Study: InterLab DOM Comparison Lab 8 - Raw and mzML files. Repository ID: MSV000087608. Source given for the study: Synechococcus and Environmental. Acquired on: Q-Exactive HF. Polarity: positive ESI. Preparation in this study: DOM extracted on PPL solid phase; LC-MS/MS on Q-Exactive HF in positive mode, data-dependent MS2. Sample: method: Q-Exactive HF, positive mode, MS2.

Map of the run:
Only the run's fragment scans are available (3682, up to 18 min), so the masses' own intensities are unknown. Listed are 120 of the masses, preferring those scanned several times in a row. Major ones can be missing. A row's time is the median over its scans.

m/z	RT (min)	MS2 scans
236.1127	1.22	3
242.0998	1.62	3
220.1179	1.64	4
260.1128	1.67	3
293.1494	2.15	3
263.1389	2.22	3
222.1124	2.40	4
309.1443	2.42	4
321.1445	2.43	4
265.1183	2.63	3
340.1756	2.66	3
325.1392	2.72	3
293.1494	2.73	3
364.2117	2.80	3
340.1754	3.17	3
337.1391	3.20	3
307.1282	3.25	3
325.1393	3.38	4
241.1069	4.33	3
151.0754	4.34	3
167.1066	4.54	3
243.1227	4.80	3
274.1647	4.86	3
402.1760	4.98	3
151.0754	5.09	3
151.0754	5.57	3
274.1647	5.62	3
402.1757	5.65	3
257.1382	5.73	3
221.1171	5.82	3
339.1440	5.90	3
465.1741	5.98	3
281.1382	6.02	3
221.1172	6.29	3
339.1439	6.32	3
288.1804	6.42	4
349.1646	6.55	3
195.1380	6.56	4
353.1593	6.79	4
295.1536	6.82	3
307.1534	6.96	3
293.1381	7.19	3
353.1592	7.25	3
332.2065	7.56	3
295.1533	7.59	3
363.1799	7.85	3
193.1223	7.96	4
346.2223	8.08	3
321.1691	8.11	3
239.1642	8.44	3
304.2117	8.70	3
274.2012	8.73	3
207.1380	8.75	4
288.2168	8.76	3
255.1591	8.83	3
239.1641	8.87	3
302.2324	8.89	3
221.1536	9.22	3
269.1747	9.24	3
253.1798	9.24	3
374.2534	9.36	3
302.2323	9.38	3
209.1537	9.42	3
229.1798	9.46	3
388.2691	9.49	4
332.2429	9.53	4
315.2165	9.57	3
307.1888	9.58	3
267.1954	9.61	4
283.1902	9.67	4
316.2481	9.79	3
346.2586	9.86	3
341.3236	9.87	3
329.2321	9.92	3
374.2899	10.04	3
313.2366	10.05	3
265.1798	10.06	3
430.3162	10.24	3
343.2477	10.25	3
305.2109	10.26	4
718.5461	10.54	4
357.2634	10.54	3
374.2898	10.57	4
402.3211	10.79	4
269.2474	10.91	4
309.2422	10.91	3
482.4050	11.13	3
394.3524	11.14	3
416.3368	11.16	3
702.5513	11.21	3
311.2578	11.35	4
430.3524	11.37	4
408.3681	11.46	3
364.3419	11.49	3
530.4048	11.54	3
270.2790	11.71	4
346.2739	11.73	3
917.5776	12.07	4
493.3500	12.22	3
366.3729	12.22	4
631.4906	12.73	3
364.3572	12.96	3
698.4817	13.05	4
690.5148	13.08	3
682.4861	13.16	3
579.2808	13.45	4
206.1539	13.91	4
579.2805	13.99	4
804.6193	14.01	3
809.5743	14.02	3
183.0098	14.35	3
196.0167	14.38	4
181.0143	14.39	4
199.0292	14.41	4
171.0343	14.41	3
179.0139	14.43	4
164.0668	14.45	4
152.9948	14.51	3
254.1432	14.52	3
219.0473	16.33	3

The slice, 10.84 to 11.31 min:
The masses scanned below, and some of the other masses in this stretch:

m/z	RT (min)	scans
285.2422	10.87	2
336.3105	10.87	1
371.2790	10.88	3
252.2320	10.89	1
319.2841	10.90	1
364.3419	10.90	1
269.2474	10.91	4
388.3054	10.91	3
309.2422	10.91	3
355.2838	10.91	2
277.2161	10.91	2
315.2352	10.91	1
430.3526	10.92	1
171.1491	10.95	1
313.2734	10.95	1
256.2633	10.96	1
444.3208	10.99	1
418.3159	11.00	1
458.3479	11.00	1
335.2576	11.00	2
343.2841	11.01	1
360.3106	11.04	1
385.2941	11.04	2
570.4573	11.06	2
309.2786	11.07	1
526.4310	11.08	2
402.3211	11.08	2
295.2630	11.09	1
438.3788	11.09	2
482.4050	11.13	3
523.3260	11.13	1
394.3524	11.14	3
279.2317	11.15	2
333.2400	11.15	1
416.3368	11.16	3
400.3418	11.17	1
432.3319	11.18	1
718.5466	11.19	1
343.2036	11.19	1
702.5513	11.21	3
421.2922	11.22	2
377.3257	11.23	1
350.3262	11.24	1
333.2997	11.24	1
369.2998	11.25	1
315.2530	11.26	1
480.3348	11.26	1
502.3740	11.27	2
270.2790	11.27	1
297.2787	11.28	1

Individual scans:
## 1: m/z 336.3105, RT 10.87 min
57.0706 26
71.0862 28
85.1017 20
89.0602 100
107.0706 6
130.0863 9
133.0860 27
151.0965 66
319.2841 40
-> [M+NH4]+ of C18H38O4; probably Triethylene Glycol Monododecyl Ether, CCCCCCCCCCCCOCCOCCOCCO or a near isomer. Class: Organooxygen compounds.
Fragment ions:
319.2841 = C18H39O4+
151.0965 = C6H15O4+
107.0706 = C4H11O3+
85.1017 = C6H13+
71.0862 = C5H11+
57.0706 = C4H9+

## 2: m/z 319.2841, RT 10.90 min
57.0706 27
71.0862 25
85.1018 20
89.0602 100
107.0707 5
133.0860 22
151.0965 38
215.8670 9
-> Elutes with scan 1, and the two masses fit one molecule, C18H38O4, as [M+NH4]+ there and [M+H]+ here. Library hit: Triethylene Glycol Monododecyl Ether; C18H38O4; [M+H]+; CCCCCCCCCCCCOCCOCCOCCO. The spectrum does not place double bonds or branches.
Fragment ions:
151.0965 = C6H15O4+
107.0707 = C4H11O3+
85.1018 = C6H13+
71.0862 = C5H11+
57.0706 = C4H9+

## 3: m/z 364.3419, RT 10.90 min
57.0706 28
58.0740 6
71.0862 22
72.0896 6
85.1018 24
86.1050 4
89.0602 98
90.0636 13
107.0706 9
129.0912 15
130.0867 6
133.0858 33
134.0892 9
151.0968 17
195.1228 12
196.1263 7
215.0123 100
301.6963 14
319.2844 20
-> Ion formula probably C20H46NO4+.
Fragment ions:
319.2844 = C18H39O4+
151.0968 = C6H15O4+
129.0912 = C7H13O2+
107.0706 = C4H11O3+
85.1018 = C6H13+
71.0862 = C5H11+
57.0706 = C4H9+

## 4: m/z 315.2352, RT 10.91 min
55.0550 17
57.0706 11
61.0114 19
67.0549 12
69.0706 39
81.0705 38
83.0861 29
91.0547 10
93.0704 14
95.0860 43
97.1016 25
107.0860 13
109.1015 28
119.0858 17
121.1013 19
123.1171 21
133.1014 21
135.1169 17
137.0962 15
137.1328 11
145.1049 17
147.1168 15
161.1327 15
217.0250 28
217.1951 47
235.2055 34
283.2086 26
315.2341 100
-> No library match. Formula: undetermined. Losses from the precursor: CH4O to 283.2086. Small ions: 137.1328 C10H17+, 123.1171 C9H15+, 109.1015 C8H13+, 107.0860 C8H11+, 97.1016 C7H13+, 95.0860 C7H11+, 93.0704 C7H9+, 91.0547 C7H7+, 83.0861 C6H11+, 81.0705 C6H9+. Commonly read as 91.0547 (benzyl or tropylium), though other structures fit.

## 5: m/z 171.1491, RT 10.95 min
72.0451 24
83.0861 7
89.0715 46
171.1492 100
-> Ion C9H19N2O+, likely [M+H]+ of C9H18N2O; structure open.
Fragment ions:
171.1492 = precursor
89.0715 = C3H9N2O+
83.0861 = C6H11+
72.0451 = C3H6NO+
Ranked candidates for C9H18N2O [M+H]+:
3-Cyclohexyl-1,1-dimethylurea, CN(C)C(=O)NC1CCCCC1, p=28%
something else, p=72%

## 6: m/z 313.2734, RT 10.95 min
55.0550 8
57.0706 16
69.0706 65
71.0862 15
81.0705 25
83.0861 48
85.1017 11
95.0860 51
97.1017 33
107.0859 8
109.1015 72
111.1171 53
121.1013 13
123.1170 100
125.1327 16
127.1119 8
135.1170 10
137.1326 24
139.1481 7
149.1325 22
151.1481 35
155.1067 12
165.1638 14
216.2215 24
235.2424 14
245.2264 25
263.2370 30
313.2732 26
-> Ion C19H37O3+, likely [M+H]+ of C19H36O3; structure open.
Fragment ions:
313.2732 = precursor
263.2370 = C18H31O+
245.2264 = C18H29+
235.2424 = C17H31+
165.1638 = C12H21+
155.1067 = C9H15O2+
151.1481 = C11H19+
149.1325 = C11H17+
139.1481 = C10H19+
137.1326 = C10H17+
135.1170 = C10H15+
127.1119 = C8H15O+
125.1327 = C9H17+
123.1170 = C9H15+
121.1013 = C9H13+
111.1171 = C8H15+
109.1015 = C8H13+
107.0859 = C8H11+
97.1017 = C7H13+
95.0860 = C7H11+
85.1017 = C6H13+
83.0861 = C6H11+
81.0705 = C6H9+
71.0862 = C5H11+
69.0706 = C5H9+
57.0706 = C4H9+
55.0550 = C4H7+

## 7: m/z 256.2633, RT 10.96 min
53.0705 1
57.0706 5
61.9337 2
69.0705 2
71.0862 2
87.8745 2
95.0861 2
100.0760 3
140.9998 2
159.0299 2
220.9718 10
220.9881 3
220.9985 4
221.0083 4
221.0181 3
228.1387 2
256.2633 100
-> Ion formula probably C16H34NO+. This spectrum alone may not be enough to confirm it.

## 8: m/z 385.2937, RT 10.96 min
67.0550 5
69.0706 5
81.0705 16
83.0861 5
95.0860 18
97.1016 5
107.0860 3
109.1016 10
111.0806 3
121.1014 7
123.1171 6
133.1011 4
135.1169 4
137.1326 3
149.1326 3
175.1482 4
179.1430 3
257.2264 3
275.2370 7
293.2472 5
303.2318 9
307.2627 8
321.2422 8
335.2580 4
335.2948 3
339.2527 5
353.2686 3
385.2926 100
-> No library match. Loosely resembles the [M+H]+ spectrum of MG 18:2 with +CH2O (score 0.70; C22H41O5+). Tentative formulas, best first: C22H41O5+, score 0.41. Losses from the precursor: CH4O to 353.2686, C2H6O to 339.2527. Small ions: 149.1326 C11H17+, 137.1326 C10H17+, 135.1169 C10H15+, 133.1011 C10H13+, 123.1171 C9H15+, 121.1014 C9H13+, 111.0806 C7H11O+, 109.1016 C8H13+, 107.0860 C8H11+, 97.1016 C7H13+, 95.0860 C7H11+, 83.0861 C6H11+, 81.0705 C6H9+.

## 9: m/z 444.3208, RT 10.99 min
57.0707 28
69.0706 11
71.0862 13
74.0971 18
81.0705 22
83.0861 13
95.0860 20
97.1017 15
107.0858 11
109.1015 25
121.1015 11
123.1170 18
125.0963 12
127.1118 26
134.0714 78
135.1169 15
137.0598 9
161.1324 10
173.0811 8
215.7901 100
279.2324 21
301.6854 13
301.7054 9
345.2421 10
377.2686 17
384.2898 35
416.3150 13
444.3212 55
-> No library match. Formula: undetermined. Small ions: 173.0811 C8H13O4+, 161.1324 C12H17+, 135.1169 C10H15+, 134.0714 C7H8N3+, 127.1118 C8H15O+, 125.0963 C8H13O+, 123.1170 C9H15+, 121.1015 C9H13+, 109.1015 C8H13+, 107.0858 C8H11+, 97.1017 C7H13+, 95.0860 C7H11+, 83.0861 C6H11+, 81.0705 C6H9+, 74.0971 C4H12N+, 71.0862 C5H11+.

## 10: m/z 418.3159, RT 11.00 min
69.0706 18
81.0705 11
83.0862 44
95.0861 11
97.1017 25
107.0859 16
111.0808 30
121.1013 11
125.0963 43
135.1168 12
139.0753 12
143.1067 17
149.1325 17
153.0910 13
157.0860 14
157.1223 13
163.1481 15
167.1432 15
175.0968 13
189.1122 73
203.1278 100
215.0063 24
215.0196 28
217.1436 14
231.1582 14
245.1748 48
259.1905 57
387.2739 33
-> Ion formula probably C22H44NO6+.
Fragment ions:
387.2739 = C21H39O6+
259.1905 = C14H27O4+
245.1748 = C13H25O4+
217.1436 = C11H21O4+
203.1278 = C10H19O4+
189.1122 = C9H17O4+
175.0968 = C8H15O4+
167.1432 = C11H19O+
163.1481 = C12H19+
157.1223 = C9H17O2+
157.0860 = C8H13O3+
153.0910 = C9H13O2+
149.1325 = C11H17+
143.1067 = C8H15O2+
139.0753 = C8H11O2+
135.1168 = C10H15+
125.0963 = C8H13O+
121.1013 = C9H13+
111.0808 = C7H11O+
107.0859 = C8H11+
97.1017 = C7H13+
95.0861 = C7H11+
83.0862 = C6H11+
81.0705 = C6H9+
69.0706 = C5H9+

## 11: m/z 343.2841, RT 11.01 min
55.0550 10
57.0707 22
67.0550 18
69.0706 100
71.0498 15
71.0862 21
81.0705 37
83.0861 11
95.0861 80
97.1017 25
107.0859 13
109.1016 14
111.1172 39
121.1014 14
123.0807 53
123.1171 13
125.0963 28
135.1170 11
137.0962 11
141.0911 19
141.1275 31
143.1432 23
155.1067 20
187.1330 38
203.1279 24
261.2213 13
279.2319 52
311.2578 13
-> Ion C20H39O4+, likely [M+H]+ of C20H38O4; structure open.
Fragment ions:
311.2578 = C19H35O3+
279.2319 = C18H31O2+
261.2213 = C18H29O+
203.1279 = C10H19O4+
187.1330 = C10H19O3+
155.1067 = C9H15O2+
143.1432 = C9H19O+
141.1275 = C9H17O+
141.0911 = C8H13O2+
137.0962 = C9H13O+
135.1170 = C10H15+
125.0963 = C8H13O+
123.1171 = C9H15+
123.0807 = C8H11O+
121.1014 = C9H13+
111.1172 = C8H15+
109.1016 = C8H13+
107.0859 = C8H11+
97.1017 = C7H13+
95.0861 = C7H11+
83.0861 = C6H11+
81.0705 = C6H9+
71.0862 = C5H11+
71.0498 = C4H7O+
69.0706 = C5H9+
67.0550 = C5H7+
57.0707 = C4H9+
55.0550 = C4H7+

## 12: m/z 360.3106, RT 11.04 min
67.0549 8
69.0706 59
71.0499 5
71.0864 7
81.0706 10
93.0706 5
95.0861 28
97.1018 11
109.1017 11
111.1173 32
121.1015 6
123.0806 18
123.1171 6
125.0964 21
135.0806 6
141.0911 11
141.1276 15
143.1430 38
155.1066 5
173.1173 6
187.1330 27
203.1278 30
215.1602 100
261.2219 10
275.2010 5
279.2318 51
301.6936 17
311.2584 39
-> Appears at about the same time as scan 11, and the two masses fit one molecule, C20H38O4, as [M+H]+ there and [M+NH4]+ here. The ion is then C20H42NO4+.
Fragment ions:
311.2584 = C19H35O3+
279.2318 = C18H31O2+
261.2219 = C18H29O+
203.1278 = C10H19O4+
187.1330 = C10H19O3+
173.1173 = C9H17O3+
155.1066 = C9H15O2+
143.1430 = C9H19O+
141.1276 = C9H17O+
141.0911 = C8H13O2+
135.0806 = C9H11O+
125.0964 = C8H13O+
123.1171 = C9H15+
123.0806 = C8H11O+
121.1015 = C9H13+
111.1173 = C8H15+
109.1017 = C8H13+
97.1018 = C7H13+
95.0861 = C7H11+
93.0706 = C7H9+
81.0706 = C6H9+
71.0864 = C5H11+
71.0499 = C4H7O+
69.0706 = C5H9+
67.0549 = C5H7+

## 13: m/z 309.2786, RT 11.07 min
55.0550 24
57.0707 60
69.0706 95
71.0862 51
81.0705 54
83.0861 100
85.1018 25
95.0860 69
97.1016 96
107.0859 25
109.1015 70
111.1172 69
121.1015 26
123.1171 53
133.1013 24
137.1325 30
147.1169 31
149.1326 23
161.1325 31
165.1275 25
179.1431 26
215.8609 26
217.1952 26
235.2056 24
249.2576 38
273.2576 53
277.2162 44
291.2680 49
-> Ion formula C20H37O2+; adduct and structure open.
Fragment ions:
291.2680 = C20H35O+
273.2576 = C20H33+
249.2576 = C18H33+
235.2056 = C16H27O+
179.1431 = C12H19O+
165.1275 = C11H17O+
161.1325 = C12H17+
149.1326 = C11H17+
147.1169 = C11H15+
137.1325 = C10H17+
133.1013 = C10H13+
123.1171 = C9H15+
121.1015 = C9H13+
111.1172 = C8H15+
109.1015 = C8H13+
107.0859 = C8H11+
97.1016 = C7H13+
95.0860 = C7H11+
85.1018 = C6H13+
83.0861 = C6H11+
81.0705 = C6H9+
71.0862 = C5H11+
69.0706 = C5H9+
57.0707 = C4H9+
55.0550 = C4H7+

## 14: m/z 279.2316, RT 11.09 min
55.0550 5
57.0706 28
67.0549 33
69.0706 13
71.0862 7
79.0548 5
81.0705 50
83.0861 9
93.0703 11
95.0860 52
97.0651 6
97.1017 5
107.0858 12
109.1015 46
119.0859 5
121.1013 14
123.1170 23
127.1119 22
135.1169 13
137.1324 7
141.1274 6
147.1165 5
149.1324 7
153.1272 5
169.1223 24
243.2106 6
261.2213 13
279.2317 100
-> Ion formula C18H31O2+; adduct and structure open.
Fragment ions:
279.2317 = precursor
261.2213 = C18H29O+
243.2106 = C18H27+
169.1223 = C10H17O2+
153.1272 = C10H17O+
149.1324 = C11H17+
147.1165 = C11H15+
141.1274 = C9H17O+
137.1324 = C10H17+
135.1169 = C10H15+
127.1119 = C8H15O+
123.1170 = C9H15+
121.1013 = C9H13+
119.0859 = C9H11+
109.1015 = C8H13+
107.0858 = C8H11+
97.1017 = C7H13+
97.0651 = C6H9O+
95.0860 = C7H11+
93.0703 = C7H9+
83.0861 = C6H11+
81.0705 = C6H9+
79.0548 = C6H7+
71.0862 = C5H11+
69.0706 = C5H9+
67.0549 = C5H7+
57.0706 = C4H9+
55.0550 = C4H7+

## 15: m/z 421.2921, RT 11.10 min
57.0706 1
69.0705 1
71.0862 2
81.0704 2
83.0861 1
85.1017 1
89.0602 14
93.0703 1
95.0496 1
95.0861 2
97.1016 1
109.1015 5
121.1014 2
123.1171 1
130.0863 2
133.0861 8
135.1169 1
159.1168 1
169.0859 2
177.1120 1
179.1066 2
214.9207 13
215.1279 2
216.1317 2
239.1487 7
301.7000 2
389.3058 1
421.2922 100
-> Ion C23H42NaO5+, likely [M+Na]+ of C23H42O5; structure open. Another ion of the same compound would help confirm this.
Fragment ions:
421.2922 = precursor
215.1279 = C11H19O4+
179.1066 = C11H15O2+
169.0859 = C9H13O3+
159.1168 = C12H15+
135.1169 = C10H15+
123.1171 = C9H15+
121.1014 = C9H13+
109.1015 = C8H13+
97.1016 = C7H13+
95.0861 = C7H11+
95.0496 = C6H7O+
93.0703 = C7H9+
85.1017 = C6H13+
83.0861 = C6H11+
81.0704 = C6H9+
71.0862 = C5H11+
69.0705 = C5H9+
57.0706 = C4H9+

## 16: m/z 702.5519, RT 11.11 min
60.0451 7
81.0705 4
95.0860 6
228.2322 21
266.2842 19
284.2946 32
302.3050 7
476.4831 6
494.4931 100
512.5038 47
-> Ion C39H76NO9+, likely [M+H]+ of C39H75NO9; structure open.
Fragment ions:
512.5038 = C32H66NO3+
494.4931 = C32H64NO2+
476.4831 = C32H62NO+
284.2946 = C18H38NO+
266.2842 = C18H36N+
228.2322 = C14H30NO+
95.0860 = C7H11+
81.0705 = C6H9+
60.0451 = C2H6NO+

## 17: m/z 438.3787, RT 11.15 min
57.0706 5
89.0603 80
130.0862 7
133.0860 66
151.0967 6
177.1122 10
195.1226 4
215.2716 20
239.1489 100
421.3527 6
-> Ion C23H52NO6+, likely [M+NH4]+ of C23H48O6; structure open. Class: Organooxygen compounds.
Fragment ions:
421.3527 = C23H49O6+
239.1489 = C10H23O6+
195.1226 = C8H19O5+
151.0967 = C6H15O4+
57.0706 = C4H9+

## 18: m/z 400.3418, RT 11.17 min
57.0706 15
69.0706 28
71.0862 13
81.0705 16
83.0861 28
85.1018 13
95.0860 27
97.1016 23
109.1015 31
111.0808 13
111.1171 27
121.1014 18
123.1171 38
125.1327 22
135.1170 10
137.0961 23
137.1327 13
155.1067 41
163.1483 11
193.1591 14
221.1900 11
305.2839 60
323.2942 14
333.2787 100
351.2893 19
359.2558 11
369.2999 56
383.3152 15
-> Ion formula C23H46NO4+; adduct and structure open.
Fragment ions:
369.2999 = C22H41O4+
351.2893 = C22H39O3+
333.2787 = C22H37O2+
323.2942 = C21H39O2+
305.2839 = C21H37O+
193.1591 = C13H21O+
163.1483 = C12H19+
155.1067 = C9H15O2+
137.1327 = C10H17+
137.0961 = C9H13O+
135.1170 = C10H15+
125.1327 = C9H17+
123.1171 = C9H15+
121.1014 = C9H13+
111.1171 = C8H15+
111.0808 = C7H11O+
109.1015 = C8H13+
97.1016 = C7H13+
95.0860 = C7H11+
85.1018 = C6H13+
83.0861 = C6H11+
81.0705 = C6H9+
71.0862 = C5H11+
69.0706 = C5H9+
57.0706 = C4H9+

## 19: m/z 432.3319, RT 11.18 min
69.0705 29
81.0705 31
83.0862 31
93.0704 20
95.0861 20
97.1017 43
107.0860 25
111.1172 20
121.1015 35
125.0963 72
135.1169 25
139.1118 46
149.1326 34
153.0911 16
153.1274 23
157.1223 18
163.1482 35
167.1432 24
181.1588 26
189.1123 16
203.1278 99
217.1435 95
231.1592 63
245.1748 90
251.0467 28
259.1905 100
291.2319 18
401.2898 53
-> Ion formula C23H46NO6+; adduct and structure open.
Fragment ions:
401.2898 = C22H41O6+
259.1905 = C14H27O4+
245.1748 = C13H25O4+
231.1592 = C12H23O4+
217.1435 = C11H21O4+
203.1278 = C10H19O4+
189.1123 = C9H17O4+
181.1588 = C12H21O+
167.1432 = C11H19O+
163.1482 = C12H19+
157.1223 = C9H17O2+
153.1274 = C10H17O+
153.0911 = C9H13O2+
149.1326 = C11H17+
139.1118 = C9H15O+
135.1169 = C10H15+
125.0963 = C8H13O+
121.1015 = C9H13+
111.1172 = C8H15+
107.0860 = C8H11+
97.1017 = C7H13+
95.0861 = C7H11+
93.0704 = C7H9+
83.0862 = C6H11+
81.0705 = C6H9+
69.0705 = C5H9+

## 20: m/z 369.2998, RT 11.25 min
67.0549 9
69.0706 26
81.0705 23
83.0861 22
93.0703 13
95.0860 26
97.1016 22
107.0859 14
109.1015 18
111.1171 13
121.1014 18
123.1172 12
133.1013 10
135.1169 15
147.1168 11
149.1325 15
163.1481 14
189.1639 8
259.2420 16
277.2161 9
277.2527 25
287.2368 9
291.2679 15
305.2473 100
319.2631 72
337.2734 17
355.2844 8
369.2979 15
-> Ion formula C22H41O4+; adduct and structure open.
Fragment ions:
369.2979 = precursor
355.2844 = C21H39O4+
337.2734 = C21H37O3+
319.2631 = C21H35O2+
305.2473 = C20H33O2+
291.2679 = C20H35O+
287.2368 = C20H31O+
277.2527 = C19H33O+
259.2420 = C19H31+
189.1639 = C14H21+
163.1481 = C12H19+
149.1325 = C11H17+
147.1168 = C11H15+
135.1169 = C10H15+
133.1013 = C10H13+
123.1172 = C9H15+
121.1014 = C9H13+
111.1171 = C8H15+
109.1015 = C8H13+
107.0859 = C8H11+
97.1016 = C7H13+
95.0860 = C7H11+
93.0703 = C7H9+
83.0861 = C6H11+
81.0705 = C6H9+
69.0706 = C5H9+
67.0549 = C5H7+

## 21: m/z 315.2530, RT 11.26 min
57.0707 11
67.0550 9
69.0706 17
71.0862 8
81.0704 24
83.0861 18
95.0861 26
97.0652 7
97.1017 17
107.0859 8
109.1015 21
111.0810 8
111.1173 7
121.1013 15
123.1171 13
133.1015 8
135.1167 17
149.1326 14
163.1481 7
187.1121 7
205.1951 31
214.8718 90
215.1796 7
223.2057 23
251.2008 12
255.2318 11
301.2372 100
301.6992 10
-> Ion C18H35O4+, likely [M+H]+ of C18H34O4; structure open.
Fragment ions:
301.2372 = C17H33O4+
255.2318 = C16H31O2+
251.2008 = C16H27O2+
223.2057 = C15H27O+
215.1796 = C16H23+
205.1951 = C15H25+
163.1481 = C12H19+
149.1326 = C11H17+
135.1167 = C10H15+
133.1015 = C10H13+
123.1171 = C9H15+
121.1013 = C9H13+
111.1173 = C8H15+
111.0810 = C7H11O+
109.1015 = C8H13+
107.0859 = C8H11+
97.1017 = C7H13+
97.0652 = C6H9O+
95.0861 = C7H11+
83.0861 = C6H11+
81.0704 = C6H9+
71.0862 = C5H11+
69.0706 = C5H9+
67.0550 = C5H7+
57.0707 = C4H9+

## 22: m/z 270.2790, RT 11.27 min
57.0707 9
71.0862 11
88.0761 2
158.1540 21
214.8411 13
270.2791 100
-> Ion C17H36NO+, likely [M+H]+ of C17H35NO; structure open.
Fragment ions:
270.2791 = precursor
158.1540 = C9H20NO+
88.0761 = C4H10NO+
71.0862 = C5H11+
57.0707 = C4H9+
Ranked candidates for C17H35NO [M+H]+:
N,N-bis(2-ethylhexyl)formamide, CCCCC(CC)CN(C=O)CC(CC)CCCC, p=28%
N,N-dioctylformamide, CCCCCCCCN(C=O)CCCCCCCC, p=6%
N-octylnonanamide, CCCCCCCCNC(=O)CCCCCCCC, p=4%
something else, p=62%

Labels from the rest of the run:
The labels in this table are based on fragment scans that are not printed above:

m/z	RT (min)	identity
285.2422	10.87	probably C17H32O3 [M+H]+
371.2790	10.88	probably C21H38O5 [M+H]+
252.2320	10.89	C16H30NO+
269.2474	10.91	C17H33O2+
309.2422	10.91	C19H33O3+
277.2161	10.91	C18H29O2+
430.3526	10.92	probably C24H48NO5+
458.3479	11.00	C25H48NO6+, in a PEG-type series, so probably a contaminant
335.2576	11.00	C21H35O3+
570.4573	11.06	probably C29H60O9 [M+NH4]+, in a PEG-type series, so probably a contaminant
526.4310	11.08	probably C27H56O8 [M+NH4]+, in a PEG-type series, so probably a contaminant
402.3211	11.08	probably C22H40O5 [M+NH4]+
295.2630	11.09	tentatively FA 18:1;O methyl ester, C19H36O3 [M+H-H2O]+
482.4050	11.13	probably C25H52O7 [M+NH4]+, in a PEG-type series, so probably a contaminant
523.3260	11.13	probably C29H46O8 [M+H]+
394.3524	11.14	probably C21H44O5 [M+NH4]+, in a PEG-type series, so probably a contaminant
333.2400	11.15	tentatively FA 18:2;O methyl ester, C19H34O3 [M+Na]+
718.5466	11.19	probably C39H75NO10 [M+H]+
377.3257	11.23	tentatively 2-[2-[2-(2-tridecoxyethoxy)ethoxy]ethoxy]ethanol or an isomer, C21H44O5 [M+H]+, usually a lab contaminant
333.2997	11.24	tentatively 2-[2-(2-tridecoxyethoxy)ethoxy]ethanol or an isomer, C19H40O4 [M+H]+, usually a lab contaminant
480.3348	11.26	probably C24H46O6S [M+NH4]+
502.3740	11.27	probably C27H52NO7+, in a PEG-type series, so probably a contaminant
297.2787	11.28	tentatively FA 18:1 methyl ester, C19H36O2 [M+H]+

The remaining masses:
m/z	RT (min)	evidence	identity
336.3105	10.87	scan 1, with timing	probably [M+NH4]+ of the molecule that gives 319.2841 (putatively Triethylene Glycol Monododecyl Ether or an isomer), usually a lab contaminant
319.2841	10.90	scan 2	putatively Triethylene Glycol Monododecyl Ether or an isomer, C18H38O4 [M+H]+, usually a lab contaminant
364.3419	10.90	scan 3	tentatively C20H46NO4+
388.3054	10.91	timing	probably [M+NH4]+ of the molecule that gives 371.2790 (C21H38O5)
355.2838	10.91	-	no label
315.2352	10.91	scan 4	no label
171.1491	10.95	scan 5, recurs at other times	probably C9H18N2O [M+H]+ (perhaps background, or a peak's tail)
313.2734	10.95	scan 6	probably C19H36O3 [M+H]+
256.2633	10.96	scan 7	tentatively C16H34NO+
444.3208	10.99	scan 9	no label
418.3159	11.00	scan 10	tentatively C22H44NO6+
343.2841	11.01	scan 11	probably C20H38O4 [M+H]+
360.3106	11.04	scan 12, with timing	probably [M+NH4]+ of the molecule that gives 343.2841 (C20H38O4)
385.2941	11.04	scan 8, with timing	probably [M+H]+ of the molecule that gives 402.3211 (C22H40O5)
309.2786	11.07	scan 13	C20H37O2+
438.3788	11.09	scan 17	probably C23H48O6 [M+NH4]+, in a PEG-type series, so probably a contaminant
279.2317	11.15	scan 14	C18H31O2+
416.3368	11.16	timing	probably [M+NH4]+ of the molecule that gives 421.2922 (C23H42O5)
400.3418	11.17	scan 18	C23H46NO4+
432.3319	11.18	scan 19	C23H46NO6+
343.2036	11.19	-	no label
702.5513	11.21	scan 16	probably C39H75NO9 [M+H]+
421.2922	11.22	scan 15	probably C23H42O5 [M+Na]+
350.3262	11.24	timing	probably [M+NH4]+ of the molecule that gives 333.2997 (tentatively 2-[2-(2-tridecoxyethoxy)ethoxy]ethanol or an isomer), usually a lab contaminant
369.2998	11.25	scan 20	C22H41O4+
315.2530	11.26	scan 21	probably C18H34O4 [M+H]+
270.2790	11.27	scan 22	probably C17H35NO [M+H]+

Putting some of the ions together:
- At 10.88 min, 2 masses probably come from one molecule, C21H38O5: 371.2790 [M+H]+ and 388.3054 [M+NH4]+.
- At 10.90 min, 2 masses probably come from one molecule, putatively Triethylene Glycol Monododecyl Ether or an isomer (C18H38O4), usually a lab contaminant: 319.2841 [M+H]+ and 336.3105 [M+NH4]+.
- At 11.01 min, 2 masses probably come from one molecule, C20H38O4: 343.2841 [M+H]+ and 360.3106 [M+NH4]+.
- At 11.08 min, 2 masses probably come from one molecule, C22H40O5: 402.3211 [M+NH4]+ and 385.2941 [M+H]+.
- At 11.22 min, 2 masses probably come from one molecule, C23H42O5: 421.2922 [M+Na]+ and 416.3368 [M+NH4]+.
- At 11.24 min, 2 masses probably come from one molecule, tentatively 2-[2-(2-tridecoxyethoxy)ethoxy]ethanol or an isomer (C19H40O4), usually a lab contaminant: 333.2997 [M+H]+ and 350.3262 [M+NH4]+.